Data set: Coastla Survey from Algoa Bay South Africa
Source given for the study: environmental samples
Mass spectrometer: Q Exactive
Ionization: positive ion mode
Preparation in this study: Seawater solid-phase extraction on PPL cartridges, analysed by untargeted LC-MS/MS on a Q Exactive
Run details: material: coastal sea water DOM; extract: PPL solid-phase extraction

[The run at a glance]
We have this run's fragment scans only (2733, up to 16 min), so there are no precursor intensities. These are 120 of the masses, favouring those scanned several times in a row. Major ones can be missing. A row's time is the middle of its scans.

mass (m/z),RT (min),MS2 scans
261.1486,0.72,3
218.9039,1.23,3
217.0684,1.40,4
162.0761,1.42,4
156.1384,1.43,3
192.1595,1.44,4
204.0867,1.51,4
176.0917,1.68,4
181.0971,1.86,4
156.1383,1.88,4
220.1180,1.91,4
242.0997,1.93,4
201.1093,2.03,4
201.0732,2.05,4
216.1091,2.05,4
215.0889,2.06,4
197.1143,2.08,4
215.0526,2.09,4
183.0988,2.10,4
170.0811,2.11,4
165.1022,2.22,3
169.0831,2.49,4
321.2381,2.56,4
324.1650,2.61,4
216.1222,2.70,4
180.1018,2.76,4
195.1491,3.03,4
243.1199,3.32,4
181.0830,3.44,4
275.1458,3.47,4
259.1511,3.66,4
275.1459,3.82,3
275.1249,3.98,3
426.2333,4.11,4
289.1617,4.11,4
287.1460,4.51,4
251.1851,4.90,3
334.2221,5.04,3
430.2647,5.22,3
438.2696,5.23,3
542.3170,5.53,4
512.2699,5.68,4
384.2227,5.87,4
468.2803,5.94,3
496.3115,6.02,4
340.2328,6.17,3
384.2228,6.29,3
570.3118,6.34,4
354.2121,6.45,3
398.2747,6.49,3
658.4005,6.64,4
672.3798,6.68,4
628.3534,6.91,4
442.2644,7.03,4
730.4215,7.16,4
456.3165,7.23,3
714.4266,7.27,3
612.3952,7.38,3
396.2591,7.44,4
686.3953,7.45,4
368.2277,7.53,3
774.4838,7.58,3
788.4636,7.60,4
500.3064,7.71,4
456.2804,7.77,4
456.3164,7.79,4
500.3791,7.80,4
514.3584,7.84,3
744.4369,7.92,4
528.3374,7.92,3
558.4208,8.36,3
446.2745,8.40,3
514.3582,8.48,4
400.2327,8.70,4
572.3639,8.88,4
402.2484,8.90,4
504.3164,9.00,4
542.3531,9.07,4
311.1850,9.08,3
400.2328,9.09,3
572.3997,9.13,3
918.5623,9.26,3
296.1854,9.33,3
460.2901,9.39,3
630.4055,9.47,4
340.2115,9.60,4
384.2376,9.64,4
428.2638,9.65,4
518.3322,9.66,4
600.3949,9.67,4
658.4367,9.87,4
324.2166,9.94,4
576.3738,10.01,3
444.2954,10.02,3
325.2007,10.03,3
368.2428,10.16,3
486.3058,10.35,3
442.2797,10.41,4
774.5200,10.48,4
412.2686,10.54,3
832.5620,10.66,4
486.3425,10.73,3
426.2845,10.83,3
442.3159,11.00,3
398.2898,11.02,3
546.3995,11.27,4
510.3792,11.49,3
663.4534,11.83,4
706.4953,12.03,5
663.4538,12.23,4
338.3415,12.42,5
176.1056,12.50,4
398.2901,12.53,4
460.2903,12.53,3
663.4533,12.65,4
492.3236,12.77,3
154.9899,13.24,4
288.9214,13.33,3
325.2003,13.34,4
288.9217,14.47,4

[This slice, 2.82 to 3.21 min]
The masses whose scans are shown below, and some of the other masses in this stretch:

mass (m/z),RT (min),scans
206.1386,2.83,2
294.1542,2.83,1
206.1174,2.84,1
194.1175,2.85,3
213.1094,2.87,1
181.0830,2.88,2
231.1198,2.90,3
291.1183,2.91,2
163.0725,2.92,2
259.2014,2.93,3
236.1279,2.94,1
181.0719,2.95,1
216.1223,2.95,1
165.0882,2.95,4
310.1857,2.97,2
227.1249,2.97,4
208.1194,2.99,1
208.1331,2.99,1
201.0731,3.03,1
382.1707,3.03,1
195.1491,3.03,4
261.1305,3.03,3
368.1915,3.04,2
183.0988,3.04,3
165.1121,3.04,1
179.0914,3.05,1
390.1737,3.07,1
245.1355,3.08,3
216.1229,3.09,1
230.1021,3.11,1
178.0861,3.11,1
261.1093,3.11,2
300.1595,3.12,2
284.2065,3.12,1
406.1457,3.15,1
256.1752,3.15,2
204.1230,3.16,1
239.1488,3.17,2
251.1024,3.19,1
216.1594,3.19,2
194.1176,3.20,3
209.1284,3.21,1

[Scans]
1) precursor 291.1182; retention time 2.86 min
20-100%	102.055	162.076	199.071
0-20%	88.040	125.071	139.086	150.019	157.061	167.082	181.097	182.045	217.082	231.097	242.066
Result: Likely formula C11H18N2O7 ([M+H]+, ion C11H19N2O7+).
Assigned peaks: 242.066 C10H12NO6+; 231.097 C9H15N2O5+ loss of C2H4O2; 217.082 C8H13N2O5+ loss of C3H6O2; 199.071 C8H11N2O4+ loss of C3H8O3; 182.045 C8H8NO4+; 181.097 C9H13N2O2+; 167.082 C8H11N2O2+; 162.076 C6H12NO4+; 157.061 C6H9N2O3+; 150.019 C7H4NO3+; 139.086 C7H11N2O+; 125.071 C6H9N2O+; 102.055 C4H8NO2+; 88.040 C3H6NO2+

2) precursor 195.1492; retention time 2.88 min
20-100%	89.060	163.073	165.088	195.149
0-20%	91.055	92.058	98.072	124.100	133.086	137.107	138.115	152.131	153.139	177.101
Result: Best ion formula, uncertain: C11H19N2O+. Another ion of the same compound would help confirm this.

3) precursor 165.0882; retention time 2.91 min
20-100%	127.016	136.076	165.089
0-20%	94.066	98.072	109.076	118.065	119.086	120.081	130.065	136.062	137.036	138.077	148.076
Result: Ion formula C6H9N6+; adduct and structure open. A better scan would help confirm this.

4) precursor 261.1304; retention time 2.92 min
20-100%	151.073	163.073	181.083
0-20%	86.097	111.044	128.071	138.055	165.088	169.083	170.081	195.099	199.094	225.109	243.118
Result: Tentatively pentaethylene glycol, OCCOCCOCCOCCOCCO or a related isomer (C10H22O6, [M+Na]+). Another ion of the same compound would help confirm this.
Assigned peaks: 199.094 C8H16NaO4+ loss of C2H6O2; 111.044 C6H7O2+

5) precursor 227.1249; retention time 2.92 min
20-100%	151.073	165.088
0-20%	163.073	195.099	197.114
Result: Best ion formula, uncertain: C8H15N6O2+. Another ion of the same compound would help confirm this.
Assigned peaks: 195.099 C7H11N6O+ loss of CH4O; 165.088 C6H9N6+ loss of C2H6O2; 163.073 C6H7N6+

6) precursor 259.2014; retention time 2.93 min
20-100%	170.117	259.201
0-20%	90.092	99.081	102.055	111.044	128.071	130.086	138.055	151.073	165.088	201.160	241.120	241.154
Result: Small ions: 170.117 C9H16NO2+, 130.086 C6H12NO2+, 128.071 C6H10NO2+, 102.055 C4H8NO2+, 99.081 C6H11O+, 90.092 C4H12NO+. No confident formula. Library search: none.

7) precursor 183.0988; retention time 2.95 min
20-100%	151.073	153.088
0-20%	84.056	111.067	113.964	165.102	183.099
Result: Best ion formula, uncertain: C6H11N6O+. Another ion of the same compound would help confirm this.
Assigned peaks: 183.099 C6H11N6O+ (precursor); 111.067 C4H7N4+ loss of C2H4N2O; 84.056 C3H6N3+ loss of C3H5N3O

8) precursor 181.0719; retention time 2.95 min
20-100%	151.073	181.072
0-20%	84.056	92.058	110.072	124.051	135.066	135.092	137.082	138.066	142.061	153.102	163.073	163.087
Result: Likely formula C7H8N4O2 ([M+H]+, ion C7H9N4O2+).

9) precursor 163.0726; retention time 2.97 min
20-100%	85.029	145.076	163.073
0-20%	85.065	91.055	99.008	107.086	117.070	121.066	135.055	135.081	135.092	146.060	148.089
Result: Small ions: 107.086 C8H11+, 91.055 C7H7+. No confident formula. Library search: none.

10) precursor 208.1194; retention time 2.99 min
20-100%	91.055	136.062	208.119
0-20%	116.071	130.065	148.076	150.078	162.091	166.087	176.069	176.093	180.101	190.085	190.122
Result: Tentative formulas, best first: C9H14N5O+, score 0.79. Under C9H14N5O+: fragments: 150.078 C6H8N5+, 136.062 C5H6N5+. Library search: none.

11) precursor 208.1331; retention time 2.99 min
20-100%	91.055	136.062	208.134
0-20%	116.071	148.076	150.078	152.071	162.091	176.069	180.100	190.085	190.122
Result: Ion formula C12H18NO2+; adduct and structure open.

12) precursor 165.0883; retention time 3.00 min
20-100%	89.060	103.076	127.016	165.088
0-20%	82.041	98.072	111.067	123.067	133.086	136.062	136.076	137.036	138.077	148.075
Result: Ion formula C6H9N6+; adduct and structure open. A better scan would help confirm this. Much of the strong signal is not assigned to this ion.

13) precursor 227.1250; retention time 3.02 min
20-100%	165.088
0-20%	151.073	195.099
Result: Best ion formula, uncertain: C8H15N6O2+. Another ion of the same compound would help confirm this.
Assigned peaks: 195.099 C7H11N6O+ loss of CH4O; 165.088 C6H9N6+ loss of C2H6O2

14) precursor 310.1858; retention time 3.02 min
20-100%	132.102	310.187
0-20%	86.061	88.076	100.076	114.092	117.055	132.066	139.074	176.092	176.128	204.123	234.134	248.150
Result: Likely formula C13H27NO7 ([M+H]+, ion C13H28NO7+). A better scan would help confirm this.
Assigned peaks: 310.187 C13H28NO7+ (precursor); 248.150 C11H22NO5+ loss of C2H6O2; 234.134 C10H20NO5+ loss of C3H8O2; 204.123 C9H18NO4+; 176.128 C8H18NO3+; 176.092 C7H14NO4+; 132.102 C6H14NO2+; 132.066 C5H10NO3+; 117.055 C5H9O3+; 114.092 C6H12NO+; 100.076 C5H10NO+; 88.076 C4H10NO+; 86.061 C4H8NO+
Possible structures for C13H27NO7 [M+H]+ (probability): 0.15 NCCOCCOCCOCCOCCOCCC(=O)O; 0.85 something else

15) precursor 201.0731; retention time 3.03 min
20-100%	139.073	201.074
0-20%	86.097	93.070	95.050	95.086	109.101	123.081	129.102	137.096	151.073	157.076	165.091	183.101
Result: No confident formula. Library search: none.

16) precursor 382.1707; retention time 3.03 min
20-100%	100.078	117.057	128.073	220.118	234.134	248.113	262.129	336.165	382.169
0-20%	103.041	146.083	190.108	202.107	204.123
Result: Likely formula C15H27NO10 ([M+H]+, ion C15H28NO10+).
Assigned peaks: 382.169 C15H28NO10+ (precursor); 336.165 C14H26NO8+ loss of CH2O2; 262.129 C11H20NO6+; 248.113 C10H18NO6+; 234.134 C10H20NO5+; 220.118 C9H18NO5+; 204.123 C9H18NO4+; 202.107 C9H16NO4+; 190.108 C8H16NO4+; 117.057 C8H7N+•; 103.041 C7H5N+•
Possible structures for C15H27NO10 [M+H]+ (probability): 0.12 COC(=O)COCCOCCN(CCOCCOCC(=O)O)CC(=O)O (in silico); 0.88 something else

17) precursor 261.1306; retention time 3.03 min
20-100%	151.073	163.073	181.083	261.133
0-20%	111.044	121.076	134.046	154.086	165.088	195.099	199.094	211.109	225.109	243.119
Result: Best ion formula, uncertain: C10H22NaO6+. Another ion of the same compound would help confirm this.
Assigned peaks: 261.133 C10H22NaO6+ (precursor); 199.094 C8H16NaO4+ loss of C2H6O2

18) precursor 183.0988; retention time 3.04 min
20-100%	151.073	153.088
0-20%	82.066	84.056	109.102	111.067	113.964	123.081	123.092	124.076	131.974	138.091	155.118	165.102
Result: Best ion formula, uncertain: C6H11N6O+. Another ion of the same compound would help confirm this.
Assigned peaks: 111.067 C4H7N4+ loss of C2H4N2O; 84.056 C3H6N3+ loss of C3H5N3O

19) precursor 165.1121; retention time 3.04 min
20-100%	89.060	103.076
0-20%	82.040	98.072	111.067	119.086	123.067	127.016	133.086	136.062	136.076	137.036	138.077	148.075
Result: Tentatively Triethylene glycol monomethyl ether, COCCOCCOCCO or a related isomer (C7H16O4, [M+H]+).
Assigned peaks: 133.086 C6H13O3+ loss of CH4O; 103.076 C5H11O2+ loss of C2H6O2; 89.060 C4H9O2+ loss of C3H8O2
Possible structures for C7H16O4 [M+H]+ (probability): 0.35 Triethylene glycol monomethyl ether, COCCOCCOCCO; 0.65 something else

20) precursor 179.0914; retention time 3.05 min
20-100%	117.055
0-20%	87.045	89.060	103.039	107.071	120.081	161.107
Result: Likely formula C7H14O5 ([M+H]+, ion C7H15O5+).
Assigned peaks: 117.055 C5H9O3+ loss of C2H6O2; 89.060 C4H9O2+ loss of C3H6O3; 87.045 C4H7O2+ loss of C3H8O3
Possible structures for C7H14O5 [M+H]+ (probability): 0.17 2-(2-hydroxyethoxy)ethyl 2-methoxyacetate, COCC(=O)OCCOCCO; 0.83 something else

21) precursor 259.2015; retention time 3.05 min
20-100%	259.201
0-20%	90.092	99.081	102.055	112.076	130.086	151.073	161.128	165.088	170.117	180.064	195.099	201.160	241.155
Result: Small ions: 170.117 C9H16NO2+, 161.128 C7H17N2O2+, 130.086 C6H12NO2+, 112.076 C6H10NO+, 102.055 C4H8NO2+, 99.081 C6H11O+. No confident formula. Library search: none.

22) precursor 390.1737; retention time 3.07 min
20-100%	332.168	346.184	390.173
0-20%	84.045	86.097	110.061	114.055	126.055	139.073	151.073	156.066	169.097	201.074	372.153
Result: Likely formula C15H29NO9 ([M+Na]+, ion C15H29NNaO9+). Class: Carboxylic acids and derivatives. Another ion of the same compound would help confirm this.
Assigned peaks: 390.173 C15H29NNaO9+ (precursor); 346.184 C14H29NNaO7+ loss of CO2; 332.168 C13H27NNaO7+ loss of C2H2O2; 201.074 C7H14NaO5+; 156.066 C7H10NO3+; 151.073 C7H12NaO2+; 139.073 C6H12NaO2+; 126.055 C6H8NO2+; 110.061 C6H8NO+

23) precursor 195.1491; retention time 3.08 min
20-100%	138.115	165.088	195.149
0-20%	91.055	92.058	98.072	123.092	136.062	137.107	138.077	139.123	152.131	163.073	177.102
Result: Best ion formula, uncertain: C11H19N2O+. This spectrum alone may not be enough to confirm it.

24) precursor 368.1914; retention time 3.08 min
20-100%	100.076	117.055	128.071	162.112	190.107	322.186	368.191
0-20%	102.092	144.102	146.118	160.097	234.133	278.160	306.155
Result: Elutes with scan 22, and together they fit one molecule, C15H29NO9, as [M+Na]+ there and [M+H]+ here. So this ion is probably C15H30NO9+.
Assigned peaks: 368.191 C15H30NO9+ (precursor); 322.186 C14H28NO7+ loss of CH2O2; 306.155 C13H24NO7+ loss of C2H6O2; 278.160 C12H24NO6+ loss of C3H6O3; 234.133 C10H20NO5+; 190.107 C8H16NO4+; 162.112 C7H16NO3+; 160.097 C7H14NO3+; 146.118 C7H16NO2+; 144.102 C7H14NO2+; 128.071 C6H10NO2+; 117.055 C5H9O3+; 102.092 C5H12NO+; 100.076 C5H10NO+

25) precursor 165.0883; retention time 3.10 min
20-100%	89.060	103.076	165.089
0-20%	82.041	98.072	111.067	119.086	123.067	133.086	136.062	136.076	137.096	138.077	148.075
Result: Ion formula C6H9N6+; adduct and structure open. A better scan would help confirm this.

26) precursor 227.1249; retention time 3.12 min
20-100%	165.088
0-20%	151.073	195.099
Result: Best ion formula, uncertain: C8H15N6O2+. Another ion of the same compound would help confirm this.
Assigned peaks: 195.099 C7H11N6O+ loss of CH4O; 165.088 C6H9N6+ loss of C2H6O2

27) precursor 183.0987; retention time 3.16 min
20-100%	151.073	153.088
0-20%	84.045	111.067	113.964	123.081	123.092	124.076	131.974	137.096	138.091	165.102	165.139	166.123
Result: Best ion formula, uncertain: C6H11N6O+. Another ion of the same compound would help confirm this.
Assigned peaks: 111.067 C4H7N4+ loss of C2H4N2O

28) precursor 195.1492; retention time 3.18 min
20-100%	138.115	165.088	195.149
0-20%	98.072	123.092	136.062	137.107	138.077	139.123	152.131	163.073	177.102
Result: Best ion formula, uncertain: C11H19N2O+. This spectrum alone may not be enough to confirm it.

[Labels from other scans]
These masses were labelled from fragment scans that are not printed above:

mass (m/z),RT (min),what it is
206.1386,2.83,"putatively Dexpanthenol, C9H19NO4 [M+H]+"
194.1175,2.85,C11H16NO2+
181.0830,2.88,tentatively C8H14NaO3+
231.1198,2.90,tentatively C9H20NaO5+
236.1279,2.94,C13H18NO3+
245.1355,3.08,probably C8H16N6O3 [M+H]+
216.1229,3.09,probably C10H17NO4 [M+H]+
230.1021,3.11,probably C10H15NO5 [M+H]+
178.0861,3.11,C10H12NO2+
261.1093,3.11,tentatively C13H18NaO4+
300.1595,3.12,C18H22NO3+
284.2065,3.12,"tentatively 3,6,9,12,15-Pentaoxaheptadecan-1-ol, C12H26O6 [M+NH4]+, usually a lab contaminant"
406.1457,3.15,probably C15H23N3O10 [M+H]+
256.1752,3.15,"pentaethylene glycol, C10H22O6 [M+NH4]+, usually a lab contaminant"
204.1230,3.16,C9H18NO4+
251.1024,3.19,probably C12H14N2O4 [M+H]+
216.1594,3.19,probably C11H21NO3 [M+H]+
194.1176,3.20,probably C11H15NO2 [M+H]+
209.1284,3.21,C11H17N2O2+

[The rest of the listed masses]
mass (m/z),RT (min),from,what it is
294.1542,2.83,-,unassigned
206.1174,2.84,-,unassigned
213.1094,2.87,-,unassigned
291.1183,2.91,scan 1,probably C11H18N2O7 [M+H]+
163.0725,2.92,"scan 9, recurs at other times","unassigned (perhaps background, or a peak's tail)"
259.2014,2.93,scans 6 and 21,unassigned
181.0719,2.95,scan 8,probably C7H8N4O2 [M+H]+
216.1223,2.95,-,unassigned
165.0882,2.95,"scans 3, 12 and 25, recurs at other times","probably C6H9N6+ (perhaps background, or a peak's tail)"
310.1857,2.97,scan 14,probably C13H27NO7 [M+H]+
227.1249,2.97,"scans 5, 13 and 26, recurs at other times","tentatively C8H15N6O2+ (perhaps background, or a peak's tail)"
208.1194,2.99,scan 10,unassigned
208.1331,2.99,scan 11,probably C12H18NO2+
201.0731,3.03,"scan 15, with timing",probably [M+Na]+ of the molecule that gives 179.0914 (C7H14O5)
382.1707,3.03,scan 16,probably C15H27NO10 [M+H]+
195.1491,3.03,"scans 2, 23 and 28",tentatively C11H19N2O+
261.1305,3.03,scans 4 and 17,"tentatively pentaethylene glycol or an isomer, C10H22O6 [M+Na]+, usually a lab contaminant"
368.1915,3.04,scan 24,probably C15H29NO9 [M+H]+
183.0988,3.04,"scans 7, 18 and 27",tentatively C6H11N6O+
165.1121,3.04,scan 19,"tentatively Triethylene glycol monomethyl ether or an isomer, C7H16O4 [M+H]+, usually a lab contaminant"
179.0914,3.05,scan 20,probably C7H14O5 [M+H]+
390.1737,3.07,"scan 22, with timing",probably [M+Na]+ of the molecule that gives 368.1915 (C15H29NO9)
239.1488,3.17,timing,"probably [M+H]+ of the molecule that gives 256.1752 (pentaethylene glycol), usually a lab contaminant"

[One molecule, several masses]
- At 3.04 min, 2 masses probably come from one molecule, C15H29NO9: 368.1915 [M+H]+ and 390.1737 [M+Na]+.
- At 3.05 min, 2 masses probably come from one molecule, C7H14O5: 179.0914 [M+H]+ and 201.0731 [M+Na]+.
- At 3.15 min, 2 masses probably come from one molecule, pentaethylene glycol (C10H22O6), usually a lab contaminant: 256.1752 [M+NH4]+ and 239.1488 [M+H]+.